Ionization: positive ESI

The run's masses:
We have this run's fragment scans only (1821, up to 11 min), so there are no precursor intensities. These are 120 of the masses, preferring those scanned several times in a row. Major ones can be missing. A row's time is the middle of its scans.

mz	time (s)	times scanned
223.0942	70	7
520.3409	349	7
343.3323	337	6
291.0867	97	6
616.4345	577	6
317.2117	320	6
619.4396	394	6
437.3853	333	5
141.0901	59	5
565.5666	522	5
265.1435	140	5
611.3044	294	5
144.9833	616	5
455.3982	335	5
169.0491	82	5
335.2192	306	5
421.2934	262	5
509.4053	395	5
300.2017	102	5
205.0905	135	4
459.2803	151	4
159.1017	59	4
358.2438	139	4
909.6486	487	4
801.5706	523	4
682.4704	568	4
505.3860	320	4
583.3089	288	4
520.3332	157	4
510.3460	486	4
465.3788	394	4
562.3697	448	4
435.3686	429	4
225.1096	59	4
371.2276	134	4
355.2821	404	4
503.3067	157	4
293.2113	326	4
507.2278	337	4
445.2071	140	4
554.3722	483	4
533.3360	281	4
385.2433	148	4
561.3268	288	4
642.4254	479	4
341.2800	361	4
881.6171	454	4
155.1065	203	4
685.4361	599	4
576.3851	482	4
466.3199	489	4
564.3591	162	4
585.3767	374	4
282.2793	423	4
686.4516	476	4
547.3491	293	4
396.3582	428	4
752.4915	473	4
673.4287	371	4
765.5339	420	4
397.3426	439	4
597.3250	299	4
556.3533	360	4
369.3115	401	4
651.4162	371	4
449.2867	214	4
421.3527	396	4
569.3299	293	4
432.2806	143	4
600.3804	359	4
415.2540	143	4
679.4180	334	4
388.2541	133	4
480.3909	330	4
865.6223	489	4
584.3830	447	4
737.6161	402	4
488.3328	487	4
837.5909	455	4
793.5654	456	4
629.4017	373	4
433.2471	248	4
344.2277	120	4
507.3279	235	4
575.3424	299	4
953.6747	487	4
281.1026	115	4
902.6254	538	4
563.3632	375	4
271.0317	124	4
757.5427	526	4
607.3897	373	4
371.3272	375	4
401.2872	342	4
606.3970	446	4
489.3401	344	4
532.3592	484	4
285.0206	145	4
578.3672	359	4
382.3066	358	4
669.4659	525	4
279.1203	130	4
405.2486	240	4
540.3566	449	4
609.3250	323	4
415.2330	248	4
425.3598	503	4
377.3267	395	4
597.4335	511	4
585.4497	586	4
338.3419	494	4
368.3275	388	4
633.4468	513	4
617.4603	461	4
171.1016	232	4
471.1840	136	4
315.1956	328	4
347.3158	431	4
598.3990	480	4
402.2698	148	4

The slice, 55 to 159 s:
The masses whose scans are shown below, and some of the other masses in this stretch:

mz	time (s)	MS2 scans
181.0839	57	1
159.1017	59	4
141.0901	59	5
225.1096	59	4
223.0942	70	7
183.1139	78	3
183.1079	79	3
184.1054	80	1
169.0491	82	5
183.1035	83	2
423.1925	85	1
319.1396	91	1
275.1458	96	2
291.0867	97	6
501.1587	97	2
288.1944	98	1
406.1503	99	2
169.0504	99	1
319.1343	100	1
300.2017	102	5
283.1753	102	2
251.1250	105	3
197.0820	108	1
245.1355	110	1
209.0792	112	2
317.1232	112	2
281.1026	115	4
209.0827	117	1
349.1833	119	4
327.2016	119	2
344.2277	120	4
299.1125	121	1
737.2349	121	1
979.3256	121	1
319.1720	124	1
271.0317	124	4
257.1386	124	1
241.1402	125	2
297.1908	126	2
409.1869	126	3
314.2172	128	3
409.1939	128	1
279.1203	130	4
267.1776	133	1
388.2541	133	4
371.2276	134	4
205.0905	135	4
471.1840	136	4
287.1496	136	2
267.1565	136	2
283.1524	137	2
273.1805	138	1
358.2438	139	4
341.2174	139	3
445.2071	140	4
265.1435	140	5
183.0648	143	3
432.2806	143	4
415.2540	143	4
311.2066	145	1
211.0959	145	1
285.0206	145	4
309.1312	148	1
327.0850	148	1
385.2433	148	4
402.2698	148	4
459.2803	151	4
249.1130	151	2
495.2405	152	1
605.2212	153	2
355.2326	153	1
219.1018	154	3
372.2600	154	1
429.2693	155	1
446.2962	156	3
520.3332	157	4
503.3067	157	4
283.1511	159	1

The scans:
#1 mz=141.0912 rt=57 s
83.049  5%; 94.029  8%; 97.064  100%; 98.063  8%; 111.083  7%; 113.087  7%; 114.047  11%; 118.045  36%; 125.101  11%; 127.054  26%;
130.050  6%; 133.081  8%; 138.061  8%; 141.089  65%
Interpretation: Composition C8H13O2+; not identified further. Estimated probability 0.97.
Annotated peaks:
- 83.049 C5H7O+
- 97.064 C6H9O+
- 141.089 precursor

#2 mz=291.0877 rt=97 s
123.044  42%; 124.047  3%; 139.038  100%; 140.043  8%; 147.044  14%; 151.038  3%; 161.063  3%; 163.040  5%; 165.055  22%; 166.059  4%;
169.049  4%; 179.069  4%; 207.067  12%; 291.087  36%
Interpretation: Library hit: epicatechin; C15H14O6; [M+H]+; Oc1cc(O)c2c(c1)OC(c1ccc(O)c(O)c1)C(O)C2. Could also be 3`,4,4`,5,7-Pentahydroxyflavan (Oc1cc(O)c2c(c1)OC(c1ccc(O)c(O)c1)CC2O). Belongs to Flavonoids.
Annotated peaks:
- 123.044 C7H7O2+
- 139.038 C7H7O3+
- 147.044 C9H7O2+
- 151.038 C8H7O3+
- 165.055 C9H9O3+
- 169.049 C8H9O4+
- 179.069 C10H11O3+
- 291.087 precursor

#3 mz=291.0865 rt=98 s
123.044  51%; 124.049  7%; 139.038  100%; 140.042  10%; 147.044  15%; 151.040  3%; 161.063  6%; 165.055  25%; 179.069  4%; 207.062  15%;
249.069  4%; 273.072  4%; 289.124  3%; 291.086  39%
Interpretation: [M+H]+, C15H14O6, Oc1cc(O)c2c(c1)OC(c1ccc(O)c(O)c1)C(O)C2, epicatechin [level 2] The spectrum does not separate it from 3`,4,4`,5,7-Pentahydroxyflavan (Oc1cc(O)c2c(c1)OC(c1ccc(O)c(O)c1)CC2O). (Flavonoids).
Annotated peaks:
- 123.044 C7H7O2+
- 139.038 C7H7O3+
- 147.044 C9H7O2+
- 151.040 C8H7O3+
- 165.055 C9H9O3+
- 179.069 C10H11O3+
- 291.086 precursor

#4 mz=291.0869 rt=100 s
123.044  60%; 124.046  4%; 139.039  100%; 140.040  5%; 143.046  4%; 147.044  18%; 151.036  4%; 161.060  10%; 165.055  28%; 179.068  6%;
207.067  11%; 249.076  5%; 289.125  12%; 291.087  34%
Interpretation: epicatechin, C15H14O6, [M+H]+, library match (level 2). SMILES Oc1cc(O)c2c(c1)OC(c1ccc(O)c(O)c1)C(O)C2 Ambiguous: 3`,4,4`,5,7-Pentahydroxyflavan (Oc1cc(O)c2c(c1)OC(c1ccc(O)c(O)c1)CC2O) fits too.
Annotated peaks:
- 123.044 C7H7O2+
- 139.039 C7H7O3+
- 147.044 C9H7O2+
- 165.055 C9H9O3+
- 249.076 C13H13O5+
- 291.087 precursor

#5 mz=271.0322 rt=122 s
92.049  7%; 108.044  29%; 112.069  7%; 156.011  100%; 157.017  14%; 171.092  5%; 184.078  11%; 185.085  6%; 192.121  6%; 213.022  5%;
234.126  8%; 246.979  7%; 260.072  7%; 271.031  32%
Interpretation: [M+H]+ of C9H10N4O2S2: sulfamethizole, Cc1nnc(NS(=O)(=O)c2ccc(N)cc2)s1. Estimated probability 1.00. Class: Benzene and substituted derivatives.
Annotated peaks:
- 92.049 C6H6N+
- 108.044 C6H6NO+
- 156.011 C6H6NO2S+
- 271.031 precursor
Structure candidates for C9H10N4O2S2 [M+H]+, most likely first:
- sulfamethizole, Cc1nnc(NS(=O)(=O)c2ccc(N)cc2)s1: 1.00
- none of these: 0.00

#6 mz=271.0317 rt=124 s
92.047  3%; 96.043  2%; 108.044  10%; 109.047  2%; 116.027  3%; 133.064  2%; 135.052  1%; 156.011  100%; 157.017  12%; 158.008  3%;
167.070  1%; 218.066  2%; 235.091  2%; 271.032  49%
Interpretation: [M+H]+, C9H10N4O2S2, Cc1nnc(NS(=O)(=O)c2ccc(N)cc2)s1, sulfamethizole [level 2].
Annotated peaks:
- 108.044 C6H6NO+
- 116.027 C3H6N3S+
- 156.011 C6H6NO2S+
- 158.008 C6H8NS2+
- 271.032 precursor

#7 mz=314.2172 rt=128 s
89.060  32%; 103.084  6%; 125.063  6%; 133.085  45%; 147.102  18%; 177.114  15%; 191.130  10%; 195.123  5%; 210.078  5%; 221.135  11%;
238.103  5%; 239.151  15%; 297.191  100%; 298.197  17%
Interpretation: Composition C13H32NO7+; not identified further. Another ion of the same compound would help confirm this. Estimated probability 0.90.
Annotated peaks:
- 89.060 C4H9O2+
- 195.123 C8H19O5+
- 297.191 C13H29O7+

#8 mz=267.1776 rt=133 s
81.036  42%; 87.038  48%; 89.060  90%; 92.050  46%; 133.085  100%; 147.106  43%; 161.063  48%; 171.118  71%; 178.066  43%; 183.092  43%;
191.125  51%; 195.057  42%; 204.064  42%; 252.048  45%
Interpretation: Formula: undetermined. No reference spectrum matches.

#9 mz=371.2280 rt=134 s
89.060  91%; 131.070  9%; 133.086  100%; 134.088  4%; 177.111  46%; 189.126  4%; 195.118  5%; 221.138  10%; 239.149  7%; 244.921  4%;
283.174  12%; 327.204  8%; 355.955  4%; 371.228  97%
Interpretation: Composition C16H35O9+; not identified further. Estimated probability 0.99. Class: Organooxygen compounds.
Annotated peaks:
- 89.060 C4H9O2+
- 131.070 C6H11O3+
- 221.138 C10H21O5+
- 239.149 C10H23O6+
- 283.174 C12H27O7+
- 371.228 precursor

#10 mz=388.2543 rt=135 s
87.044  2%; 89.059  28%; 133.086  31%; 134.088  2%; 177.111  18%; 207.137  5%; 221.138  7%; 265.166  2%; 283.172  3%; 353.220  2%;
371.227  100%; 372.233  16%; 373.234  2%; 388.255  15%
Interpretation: [M+NH4]+ of C16H34O9, probably Octaethylene glycol, OCCOCCOCCOCCOCCOCCOCCOCCO. Estimated probability 0.90. Class: Organooxygen compounds.
Annotated peaks:
- 89.059 C4H9O2+
- 207.137 C13H19O2+
- 371.227 C16H35O9+
- 388.255 precursor
Structure candidates for C16H34O9 [M+NH4]+, most likely first:
- Octaethylene glycol, OCCOCCOCCOCCOCCOCCOCCOCCO: 0.90
- none of these: 0.10

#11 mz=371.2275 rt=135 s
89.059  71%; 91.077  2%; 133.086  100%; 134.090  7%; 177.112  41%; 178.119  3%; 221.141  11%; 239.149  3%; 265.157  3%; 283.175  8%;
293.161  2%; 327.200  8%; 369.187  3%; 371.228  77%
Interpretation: Appears at about the same time as scan 10, and the two masses fit one molecule, C16H34O9, as [M+NH4]+ there and [M+H]+ here. That would make the ion C16H35O9+.
Annotated peaks:
- 89.059 C4H9O2+
- 283.175 C12H27O7+
- 327.200 C14H31O8+
- 371.228 precursor

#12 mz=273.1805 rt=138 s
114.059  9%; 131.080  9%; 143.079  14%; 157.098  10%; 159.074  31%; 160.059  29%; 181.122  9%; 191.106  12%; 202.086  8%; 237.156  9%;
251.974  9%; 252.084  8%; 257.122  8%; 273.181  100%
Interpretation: Best ion formula, uncertain: C13H25N2O4+. A better scan would help confirm this.

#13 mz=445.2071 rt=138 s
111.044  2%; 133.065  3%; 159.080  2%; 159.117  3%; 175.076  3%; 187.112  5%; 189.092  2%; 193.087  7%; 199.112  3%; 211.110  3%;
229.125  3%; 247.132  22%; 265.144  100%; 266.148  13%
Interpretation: [M+H]+ of C21H32O10; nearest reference CC(C=CC1(O)C2(C)COC1(C)CC(OC1OC(CO)C(O)C(O)C1O)C2)=CC(=O)O, or a close isomer. Class: Lipids and lipid-like molecules / Prenol lipids.
Annotated peaks:
- 111.044 C6H7O2+
- 133.065 C9H9O+
- 159.080 C11H11O+
- 159.117 C12H15+
- 175.076 C11H11O2+
- 187.112 C13H15O+
- 199.112 C14H15O+
- 211.110 C15H15O+
- 247.132 C15H19O3+
- 265.144 C15H21O4+

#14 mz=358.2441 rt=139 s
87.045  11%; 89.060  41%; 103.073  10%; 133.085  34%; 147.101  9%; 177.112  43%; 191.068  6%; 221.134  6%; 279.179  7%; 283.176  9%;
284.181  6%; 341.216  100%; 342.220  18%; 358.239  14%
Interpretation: Ion C15H36NO8+, likely [M+NH4]+ of C15H32O8; structure open. Estimated probability 0.95. Class: Organooxygen compounds.
Annotated peaks:
- 87.045 C4H7O2+
- 89.060 C4H9O2+
- 147.101 C7H15O3+
- 279.179 C13H27O6+
- 283.176 C12H27O7+
- 341.216 C15H33O8+
- 358.239 precursor
Structure candidates for C15H32O8 [M+NH4]+, most likely first:
- COCCOCCOCCOCCOCCOCCOCCO: 0.45
- OCCCOCCOCCOCCOCCOCCOCCO: 0.25
- CC(O)COCCOCCOCCOCCOCCOCCO: 0.03
- none of these: 0.27

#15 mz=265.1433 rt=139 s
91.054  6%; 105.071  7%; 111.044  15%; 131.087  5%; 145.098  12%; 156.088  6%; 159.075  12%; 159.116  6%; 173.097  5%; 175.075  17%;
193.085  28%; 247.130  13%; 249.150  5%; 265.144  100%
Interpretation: Composition C15H21O4+; not identified further.

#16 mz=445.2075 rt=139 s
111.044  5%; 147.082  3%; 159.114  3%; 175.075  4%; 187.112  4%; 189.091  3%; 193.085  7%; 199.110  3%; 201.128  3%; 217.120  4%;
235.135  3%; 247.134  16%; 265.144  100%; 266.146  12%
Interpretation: C21H32O10, [M+H]+: CC(C=CC1(O)C2(C)COC1(C)CC(OC1OC(CO)C(O)C(O)C1O)C2)=CC(=O)O or an isomer (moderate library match).
Annotated peaks:
- 111.044 C6H7O2+
- 187.112 C13H15O+
- 193.085 C11H13O3+
- 265.144 C15H21O4+

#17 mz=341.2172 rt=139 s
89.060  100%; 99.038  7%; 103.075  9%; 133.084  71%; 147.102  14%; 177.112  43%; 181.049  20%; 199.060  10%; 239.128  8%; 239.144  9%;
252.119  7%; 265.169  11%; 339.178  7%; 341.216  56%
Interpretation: Comes out with scan 14, and together they fit one molecule, C15H32O8, as [M+NH4]+ there and [M+H]+ here. That would make the ion C15H33O8+.
Annotated peaks:
- 89.060 C4H9O2+
- 103.075 C5H11O2+
- 147.102 C7H15O3+
- 239.128 C13H19O4+
- 341.216 precursor
Structure candidates for C15H32O8 [M+H]+, most likely first:
- COCCOCCOCCOCCOCCOCCOCCO: 0.19
- OCCOCCOCCCOCCOCCOCCOCCO (in silico): 0.05
- COCC(COCC(COCC(COCCO)OC)OC)OC: 0.03
- none of these: 0.73

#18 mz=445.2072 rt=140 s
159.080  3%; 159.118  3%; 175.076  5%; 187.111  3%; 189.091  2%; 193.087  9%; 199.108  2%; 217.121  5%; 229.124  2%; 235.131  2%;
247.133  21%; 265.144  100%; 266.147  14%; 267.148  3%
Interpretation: Level 2: C21H32O10 | [M+H]+ | CC(C=CC1(O)C2(C)COC1(C)CC(OC1OC(CO)C(O)C(O)C1O)C2)=CC(=O)O Isomers are not excluded.
Annotated peaks:
- 187.111 C13H15O+
- 235.131 C14H19O3+
- 247.133 C15H19O3+
- 265.144 C15H21O4+

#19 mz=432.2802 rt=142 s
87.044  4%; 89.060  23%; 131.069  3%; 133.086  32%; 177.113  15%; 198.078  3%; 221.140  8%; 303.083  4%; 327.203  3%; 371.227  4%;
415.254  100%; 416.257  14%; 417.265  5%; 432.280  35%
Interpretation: [M+NH4]+ of C18H38O10, probably Nonaethylene glycol, OCCOCCOCCOCCOCCOCCOCCOCCOCCO. Estimated probability 0.85.
Annotated peaks:
- 87.044 C4H7O2+
- 89.060 C4H9O2+
- 415.254 C18H39O10+
- 432.280 precursor
Structure candidates for C18H38O10 [M+NH4]+, most likely first:
- Nonaethylene glycol, OCCOCCOCCOCCOCCOCCOCCOCCOCCO: 0.85
- none of these: 0.15

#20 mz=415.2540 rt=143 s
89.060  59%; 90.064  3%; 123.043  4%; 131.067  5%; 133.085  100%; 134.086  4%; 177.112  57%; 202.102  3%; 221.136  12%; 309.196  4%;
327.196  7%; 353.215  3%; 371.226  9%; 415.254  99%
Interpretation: Appears at about the same time as scan 19, and the two masses fit one molecule, C18H38O10, as [M+NH4]+ there and [M+H]+ here. Nonaethylene glycol, C18H38O10, [M+H]+, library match (level 2). SMILES C(COCCOCCOCCO)OCCOCCOCCOCCOCCO. (Organic oxygen compounds / Organooxygen compounds).
Annotated peaks:
- 89.060 C4H9O2+
- 353.215 C16H33O8+
- 371.226 C16H35O9+
- 415.254 precursor

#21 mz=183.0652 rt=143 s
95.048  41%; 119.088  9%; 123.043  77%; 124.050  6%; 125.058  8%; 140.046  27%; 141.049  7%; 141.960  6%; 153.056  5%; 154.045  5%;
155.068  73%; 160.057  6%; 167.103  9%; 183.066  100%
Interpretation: Ion C9H11O4+, likely [M+H]+ of C9H10O4; structure open. A better scan would help confirm this. Estimated probability 0.92.
Annotated peaks:
- 95.048 C6H7O+
- 123.043 C7H7O2+
- 140.046 C7H8O3+•
- 183.066 precursor
Structure candidates for C9H10O4 [M+H]+, most likely first:
- Syringaldehyde, COc1cc(C=O)cc(OC)c1O: 0.26
- 5-hydroxy-2,4-dimethoxybenzaldehyde, COc1cc(OC)c(C=O)cc1O: 0.03
- 4-hydroxy-2,5-dimethoxybenzaldehyde, COc1cc(C=O)c(OC)cc1O: 0.03
- none of these: 0.68

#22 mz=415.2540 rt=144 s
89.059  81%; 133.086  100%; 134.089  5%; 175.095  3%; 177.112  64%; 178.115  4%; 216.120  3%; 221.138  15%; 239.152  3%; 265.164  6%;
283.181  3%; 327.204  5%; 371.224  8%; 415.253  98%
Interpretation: Appears at about the same time as scan 19, and the two masses fit one molecule, C18H38O10, as [M+NH4]+ there and [M+H]+ here. Nonaethylene glycol, C18H38O10, [M+H]+, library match (level 2). SMILES C(COCCOCCOCCOCCOCCOCCOCCO)OCCO. Compound class: Organic oxygen compounds > Organooxygen compounds.
Annotated peaks:
- 89.059 C4H9O2+
- 221.138 C10H21O5+
- 265.164 C12H25O6+
- 415.253 precursor

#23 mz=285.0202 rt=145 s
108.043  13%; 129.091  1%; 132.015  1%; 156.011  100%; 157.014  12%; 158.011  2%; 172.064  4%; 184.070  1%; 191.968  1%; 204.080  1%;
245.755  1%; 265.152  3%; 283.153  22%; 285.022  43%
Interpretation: Tentatively Sulfachloropyridazine, Nc1ccc(S(=O)(=O)Nc2ccc(Cl)nn2)cc1 (C10H9ClN4O2S, [M+H]+). Estimated probability 0.52. Class: Benzene and substituted derivatives. A better scan would help confirm this.
Annotated peaks:
- 108.043 C4H4N4+•
- 156.011 C6H6NO2S+
- 285.022 precursor
Structure candidates for C10H9ClN4O2S [M+H]+, most likely first:
- Sulfachloropyridazine, Nc1ccc(S(=O)(=O)Nc2ccc(Cl)nn2)cc1: 0.52
- Sulfaclozine, Nc1ccc(S(=O)(=O)Nc2cncc(Cl)n2)cc1: 0.34
- sulfachlorpyrazine, Nc1ccc(S(=O)(=O)Nc2cnc(Cl)cn2)cc1: 0.03
- none of these: 0.11

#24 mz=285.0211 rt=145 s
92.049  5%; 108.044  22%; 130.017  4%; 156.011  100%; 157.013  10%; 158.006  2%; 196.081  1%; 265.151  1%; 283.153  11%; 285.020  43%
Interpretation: [M+H]+ of C10H9ClN4O2S: Sulfachloropyridazine, Nc1ccc(S(=O)(=O)Nc2ccc(Cl)nn2)cc1. Estimated probability 0.90. Class: Benzene and substituted derivatives.
Annotated peaks:
- 92.049 C6H6N+
- 108.044 C6H6NO+
- 156.011 C6H6NO2S+
- 285.020 precursor
Structure candidates for C10H9ClN4O2S [M+H]+, most likely first:
- Sulfachloropyridazine, Nc1ccc(S(=O)(=O)Nc2ccc(Cl)nn2)cc1: 0.90
- Sulfaclozine, Nc1ccc(S(=O)(=O)Nc2cncc(Cl)n2)cc1: 0.04
- none of these: 0.06

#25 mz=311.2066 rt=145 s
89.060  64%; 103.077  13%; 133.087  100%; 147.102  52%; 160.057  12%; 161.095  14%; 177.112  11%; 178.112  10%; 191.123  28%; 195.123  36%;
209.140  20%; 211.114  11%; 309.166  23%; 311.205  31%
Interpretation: Fragments with one fitting formula: 147.102 C7H15O3+, 89.060 C4H9O2+. Formula: undetermined. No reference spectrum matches.

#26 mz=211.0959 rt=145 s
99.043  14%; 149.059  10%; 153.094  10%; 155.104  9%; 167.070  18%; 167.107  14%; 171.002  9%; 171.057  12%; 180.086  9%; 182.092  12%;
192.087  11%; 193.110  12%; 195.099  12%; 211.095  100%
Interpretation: Best ion formula, uncertain: C11H15O4+.

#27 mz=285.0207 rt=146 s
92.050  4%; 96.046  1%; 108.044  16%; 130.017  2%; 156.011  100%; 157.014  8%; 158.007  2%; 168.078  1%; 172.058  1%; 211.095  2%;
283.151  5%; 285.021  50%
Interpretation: [M+H]+ of C10H9ClN4O2S: Sulfachloropyridazine, Nc1ccc(S(=O)(=O)Nc2ccc(Cl)nn2)cc1. Estimated probability 0.90.
Annotated peaks:
- 108.044 C6H6NO+
- 156.011 C6H6NO2S+
- 285.021 precursor
Structure candidates for C10H9ClN4O2S [M+H]+, most likely first:
- Sulfachloropyridazine, Nc1ccc(S(=O)(=O)Nc2ccc(Cl)nn2)cc1: 0.90
- Sulfaclozine, Nc1ccc(S(=O)(=O)Nc2cncc(Cl)n2)cc1: 0.04
- none of these: 0.06

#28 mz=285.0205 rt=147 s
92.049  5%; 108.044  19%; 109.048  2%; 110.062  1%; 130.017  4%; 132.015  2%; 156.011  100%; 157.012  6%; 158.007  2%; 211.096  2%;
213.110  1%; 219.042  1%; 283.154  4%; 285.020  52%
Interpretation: [M+H]+ of Sulfachloropyridazine (C10H9ClN4O2S); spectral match. Nc1ccc(S(=O)(=O)Nc2ccc(Cl)nn2)cc1 Could also be Sulfaclozine (Nc1ccc(S(=O)(=O)Nc2cncc(Cl)n2)cc1). Belongs to Benzenoids / Benzene and substituted derivatives.
Annotated peaks:
- 92.049 C6H6N+
- 108.044 C6H6NO+
- 156.011 C6H6NO2S+
- 285.020 precursor

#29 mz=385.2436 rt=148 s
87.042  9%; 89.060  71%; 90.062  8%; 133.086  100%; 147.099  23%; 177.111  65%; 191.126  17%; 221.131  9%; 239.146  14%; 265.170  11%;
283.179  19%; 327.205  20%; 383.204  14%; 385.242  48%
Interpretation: Ion C17H37O9+, likely [M+H]+ of C17H36O9; structure open. Estimated probability 0.92.
Annotated peaks:
- 89.060 C4H9O2+
- 385.242 precursor
Structure candidates for C17H36O9 [M+H]+, most likely first:
- COCCOCCOCCOCCOCCOCCOCCOCCO: 0.29
- OCCOCCCOCCOCCOCCOCCOCCOCCO (in silico): 0.08
- CC(O)COCCOCCOCCOCCOCCOCCOCCO: 0.06
- none of these: 0.57

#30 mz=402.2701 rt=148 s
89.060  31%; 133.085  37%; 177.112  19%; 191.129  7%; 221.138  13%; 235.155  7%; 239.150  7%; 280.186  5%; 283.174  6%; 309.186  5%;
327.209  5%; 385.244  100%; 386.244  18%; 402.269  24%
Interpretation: Appears at about the same time as scan 29, and the two masses fit one molecule, C17H36O9, as [M+H]+ there and [M+NH4]+ here. That would make the ion C17H40NO9+.
Annotated peaks:
- 89.060 C4H9O2+
- 221.138 C10H21O5+
- 283.174 C12H27O7+
- 385.244 C17H37O9+
- 402.269 precursor
Structure candidates for C17H36O9 [M+NH4]+, most likely first:
- CC(O)COCCOCCOCCOCCOCCOCCOCCO: 0.15
- COCCOCCOCCOCCOCCOCCOCCOCCO: 0.10
- OCCCOCCOCCOCCOCCOCCOCCOCCO (in silico): 0.09
- none of these: 0.66

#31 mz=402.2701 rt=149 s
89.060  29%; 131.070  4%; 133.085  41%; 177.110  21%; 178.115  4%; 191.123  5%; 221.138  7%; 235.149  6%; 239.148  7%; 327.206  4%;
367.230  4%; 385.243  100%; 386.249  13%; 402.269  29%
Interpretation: Comes out with scan 29, and together they fit one molecule, C17H36O9, as [M+H]+ there and [M+NH4]+ here. So this ion is probably C17H40NO9+.
Annotated peaks:
- 89.060 C4H9O2+
- 221.138 C10H21O5+
- 239.148 C10H23O6+
- 385.243 C17H37O9+
- 402.269 precursor

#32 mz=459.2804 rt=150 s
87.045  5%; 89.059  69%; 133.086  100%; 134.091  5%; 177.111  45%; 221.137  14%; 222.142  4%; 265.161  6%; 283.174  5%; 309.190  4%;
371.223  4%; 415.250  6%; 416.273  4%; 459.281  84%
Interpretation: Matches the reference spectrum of decaethylene glycol. Formula C20H42O11, ion [M+H]+, structure OCCOCCOCCOCCOCCOCCOCCOCCOCCOCCO.
Annotated peaks:
- 87.045 C4H7O2+
- 89.059 C4H9O2+
- 221.137 C10H21O5+
- 283.174 C12H27O7+
- 309.190 C14H29O7+
- 459.281 precursor

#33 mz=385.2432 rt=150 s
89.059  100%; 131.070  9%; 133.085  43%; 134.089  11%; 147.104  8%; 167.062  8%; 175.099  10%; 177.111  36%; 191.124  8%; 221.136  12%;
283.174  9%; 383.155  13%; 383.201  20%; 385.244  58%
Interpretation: Ion C17H37O9+, likely [M+H]+ of C17H36O9; structure open. Estimated probability 0.94.
Annotated peaks:
- 89.059 C4H9O2+
- 131.070 C6H11O3+
- 283.174 C12H27O7+
- 385.244 precursor

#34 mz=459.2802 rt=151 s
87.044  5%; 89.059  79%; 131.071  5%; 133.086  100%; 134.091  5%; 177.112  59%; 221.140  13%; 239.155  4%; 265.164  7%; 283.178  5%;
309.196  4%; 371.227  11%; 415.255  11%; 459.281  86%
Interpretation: decaethylene glycol, C20H42O11, [M+H]+, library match (level 2). SMILES OCCOCCOCCOCCOCCOCCOCCOCCOCCOCCO. (Organic oxygen compounds / Organooxygen compounds).
Annotated peaks:
- 87.044 C4H7O2+
- 89.059 C4H9O2+
- 131.071 C6H11O3+
- 265.164 C12H25O6+
- 371.227 C16H35O9+
- 415.255 C18H39O10+
- 459.281 precursor

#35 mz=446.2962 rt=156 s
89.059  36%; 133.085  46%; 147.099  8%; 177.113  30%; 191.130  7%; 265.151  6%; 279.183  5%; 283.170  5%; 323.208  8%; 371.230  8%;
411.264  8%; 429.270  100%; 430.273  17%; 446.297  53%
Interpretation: Ion C19H44NO10+, likely [M+NH4]+ of C19H40O10; structure open. Estimated probability 0.96. Class: Organooxygen compounds.
Annotated peaks:
- 89.059 C4H9O2+
- 429.270 C19H41O10+
- 446.297 precursor
Structure candidates for C19H40O10 [M+NH4]+, most likely first:
- CC(O)COCCOCCOCCOCCOCCOCCOCCOCCO: 0.24
- nonaethylene glycol monomethyl ether, COCCOCCOCCOCCOCCOCCOCCOCCOCCO: 0.09
- OCCCOCCOCCOCCOCCOCCOCCOCCOCCO (in silico): 0.05
- none of these: 0.62

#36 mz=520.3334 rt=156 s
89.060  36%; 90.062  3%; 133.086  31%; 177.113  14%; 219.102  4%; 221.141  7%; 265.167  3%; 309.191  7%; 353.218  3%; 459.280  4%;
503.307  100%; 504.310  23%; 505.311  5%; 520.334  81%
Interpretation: [M+NH4]+ of C22H46O12, probably undecaethylene glycol, OCCOCCOCCOCCOCCOCCOCCOCCOCCOCCOCCO. Estimated probability 0.86. Class: Organooxygen compounds.
Annotated peaks:
- 89.060 C4H9O2+
- 219.102 C13H15O3+
- 459.280 C20H43O11+
- 503.307 C22H47O12+
- 520.334 precursor
Structure candidates for C22H46O12 [M+NH4]+, most likely first:
- undecaethylene glycol, OCCOCCOCCOCCOCCOCCOCCOCCOCCOCCOCCO: 0.86
- none of these: 0.14

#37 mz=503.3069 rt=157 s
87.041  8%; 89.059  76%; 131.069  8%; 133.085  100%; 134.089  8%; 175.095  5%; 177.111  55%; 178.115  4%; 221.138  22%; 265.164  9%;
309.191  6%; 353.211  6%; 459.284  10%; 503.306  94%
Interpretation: Comes out with scan 36, and together they fit one molecule, C22H46O12, as [M+NH4]+ there and [M+H]+ here. Formula C22H46O12, ion [M+H]+. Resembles undecaethylene glycol (OCCOCCOCCOCCOCCOCCOCCOCCOCCOCCOCCO) but not peak for peak; possibly an isomer. (Organic oxygen compounds > Organooxygen compounds).
Annotated peaks:
- 89.059 C4H9O2+
- 221.138 C10H21O5+
- 265.164 C12H25O6+
- 503.306 precursor

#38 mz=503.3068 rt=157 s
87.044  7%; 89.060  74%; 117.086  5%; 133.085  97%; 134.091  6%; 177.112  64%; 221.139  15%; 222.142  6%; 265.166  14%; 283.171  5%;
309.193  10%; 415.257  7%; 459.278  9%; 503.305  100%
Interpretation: Elutes with scan 36, and the two masses fit one molecule, C22H46O12, as [M+NH4]+ there and [M+H]+ here. [M+H]+ of C22H46O12: undecaethylene glycol, OCCOCCOCCOCCOCCOCCOCCOCCOCCOCCOCCO. Estimated probability 0.94.
Annotated peaks:
- 87.044 C4H7O2+
- 89.060 C4H9O2+
- 459.278 C20H43O11+
- 503.305 precursor
Structure candidates for C22H46O12 [M+H]+, most likely first:
- undecaethylene glycol, OCCOCCOCCOCCOCCOCCOCCOCCOCCOCCOCCO: 0.94
- none of these: 0.06

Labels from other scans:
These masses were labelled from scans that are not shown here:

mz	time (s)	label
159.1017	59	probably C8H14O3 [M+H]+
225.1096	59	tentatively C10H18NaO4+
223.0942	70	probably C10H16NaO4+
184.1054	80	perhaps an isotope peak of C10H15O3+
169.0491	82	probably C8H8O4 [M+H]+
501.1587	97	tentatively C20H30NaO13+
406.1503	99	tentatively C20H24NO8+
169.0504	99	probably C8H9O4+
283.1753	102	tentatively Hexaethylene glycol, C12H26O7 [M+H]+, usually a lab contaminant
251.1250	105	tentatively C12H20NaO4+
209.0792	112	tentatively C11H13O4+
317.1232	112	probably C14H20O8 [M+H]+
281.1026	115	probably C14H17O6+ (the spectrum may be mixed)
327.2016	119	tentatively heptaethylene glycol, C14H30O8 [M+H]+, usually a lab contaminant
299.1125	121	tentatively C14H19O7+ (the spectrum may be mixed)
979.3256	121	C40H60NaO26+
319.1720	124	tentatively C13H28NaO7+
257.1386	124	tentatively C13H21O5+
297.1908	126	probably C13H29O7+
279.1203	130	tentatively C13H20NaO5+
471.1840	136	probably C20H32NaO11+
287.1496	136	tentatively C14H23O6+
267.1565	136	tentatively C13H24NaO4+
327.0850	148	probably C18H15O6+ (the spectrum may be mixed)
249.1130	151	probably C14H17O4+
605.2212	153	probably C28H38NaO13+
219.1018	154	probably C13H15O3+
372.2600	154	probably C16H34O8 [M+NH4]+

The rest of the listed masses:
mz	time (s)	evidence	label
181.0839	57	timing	probably [M+Na]+ of the molecule that gives 159.1017 (C8H14O3)
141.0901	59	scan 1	C8H13O2+
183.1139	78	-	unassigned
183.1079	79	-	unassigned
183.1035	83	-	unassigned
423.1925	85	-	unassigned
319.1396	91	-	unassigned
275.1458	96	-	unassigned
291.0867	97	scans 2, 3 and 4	putatively epicatechin or an isomer, C15H14O6 [M+H]+
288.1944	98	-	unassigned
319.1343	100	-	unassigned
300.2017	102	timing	probably [M+NH4]+ of the molecule that gives 283.1753 (tentatively Hexaethylene glycol), usually a lab contaminant
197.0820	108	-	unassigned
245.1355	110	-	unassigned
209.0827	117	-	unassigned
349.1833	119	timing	probably [M+Na]+ of the molecule that gives 327.2016 (tentatively heptaethylene glycol), usually a lab contaminant
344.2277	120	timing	probably [M+NH4]+ of the molecule that gives 327.2016 (tentatively heptaethylene glycol), usually a lab contaminant
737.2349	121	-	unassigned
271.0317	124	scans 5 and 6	sulfamethizole, C9H10N4O2S2 [M+H]+, often an added standard
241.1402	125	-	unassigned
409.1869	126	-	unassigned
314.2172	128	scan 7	probably C13H32NO7+, in a PEG-type series, so probably a contaminant
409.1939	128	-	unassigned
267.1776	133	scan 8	unassigned
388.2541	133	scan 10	likely Octaethylene glycol, C16H34O9 [M+NH4]+, usually a lab contaminant
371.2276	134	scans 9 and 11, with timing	probably [M+H]+ of the molecule that gives 388.2541 (likely Octaethylene glycol), usually a lab contaminant
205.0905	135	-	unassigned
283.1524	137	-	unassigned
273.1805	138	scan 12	tentatively C13H25N2O4+
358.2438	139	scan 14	probably C15H32O8 [M+NH4]+, in a PEG-type series, so probably a contaminant
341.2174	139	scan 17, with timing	probably [M+H]+ of the molecule that gives 358.2438 (C15H32O8), in a PEG-type series, so probably a contaminant
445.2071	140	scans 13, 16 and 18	putatively CC(C=CC1(O)C2(C)COC1(C)CC(OC1OC(CO)C(O)C(O)C1O)C2)=CC(=O)O or an isomer, C21H32O10 [M+H]+
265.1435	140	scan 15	probably C15H21O4+
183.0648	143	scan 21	probably C9H10O4 [M+H]+
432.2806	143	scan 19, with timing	probably [M+NH4]+ of the molecule that gives 415.2540 (putatively Nonaethylene glycol), usually a lab contaminant
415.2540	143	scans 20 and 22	putatively Nonaethylene glycol, C18H38O10 [M+H]+, usually a lab contaminant
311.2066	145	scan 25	unassigned
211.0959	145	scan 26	tentatively C11H15O4+
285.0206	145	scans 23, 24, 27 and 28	Sulfachloropyridazine, C10H9ClN4O2S [M+H]+, often an added standard
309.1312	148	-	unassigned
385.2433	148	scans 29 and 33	probably C17H36O9 [M+H]+
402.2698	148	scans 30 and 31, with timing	probably [M+NH4]+ of the molecule that gives 385.2433 (C17H36O9)
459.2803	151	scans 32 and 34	putatively decaethylene glycol, C20H42O11 [M+H]+, usually a lab contaminant
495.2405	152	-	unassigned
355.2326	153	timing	probably [M+H]+ of the molecule that gives 372.2600 (C16H34O8)
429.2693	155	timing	probably [M+H]+ of the molecule that gives 446.2962 (C19H40O10), in a PEG-type series, so probably a contaminant
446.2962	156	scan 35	probably C19H40O10 [M+NH4]+, in a PEG-type series, so probably a contaminant
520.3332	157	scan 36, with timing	probably [M+NH4]+ of the molecule that gives 503.3067 (undecaethylene glycol), usually a lab contaminant
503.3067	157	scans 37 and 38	undecaethylene glycol, C22H46O12 [M+H]+, usually a lab contaminant
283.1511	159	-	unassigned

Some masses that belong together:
- At 59 s, 2 masses probably come from one molecule, C8H14O3: 159.1017 [M+H]+ and 181.0839 [M+Na]+.
- At 102 s, 2 masses probably come from one molecule, tentatively Hexaethylene glycol (C12H26O7), usually a lab contaminant: 283.1753 [M+H]+ and 300.2017 [M+NH4]+.
- At 119 s, 3 masses probably come from one molecule, tentatively heptaethylene glycol (C14H30O8), usually a lab contaminant: 327.2016 [M+H]+, 349.1833 [M+Na]+ and 344.2277 [M+NH4]+.
- At 133 s, 2 masses probably come from one molecule, likely Octaethylene glycol (C16H34O9), usually a lab contaminant: 388.2541 [M+NH4]+ and 371.2276 [M+H]+.
- At 139 s, 2 masses probably come from one molecule, C15H32O8, in a PEG-type series, so probably a contaminant: 358.2438 [M+NH4]+ and 341.2174 [M+H]+.
- At 143 s, 2 masses probably come from one molecule, putatively Nonaethylene glycol (C18H38O10), usually a lab contaminant: 415.2540 [M+H]+ and 432.2806 [M+NH4]+.
- At 148 s, 2 masses probably come from one molecule, C17H36O9: 385.2433 [M+H]+ and 402.2698 [M+NH4]+.
- At 154 s, 2 masses probably come from one molecule, C16H34O8: 372.2600 [M+NH4]+ and 355.2326 [M+H]+.
- At 156 s, 2 masses probably come from one molecule, C19H40O10, in a PEG-type series, so probably a contaminant: 446.2962 [M+NH4]+ and 429.2693 [M+H]+.
- At 157 s, 2 masses probably come from one molecule, undecaethylene glycol (C22H46O12), usually a lab contaminant: 503.3067 [M+H]+ and 520.3332 [M+NH4]+.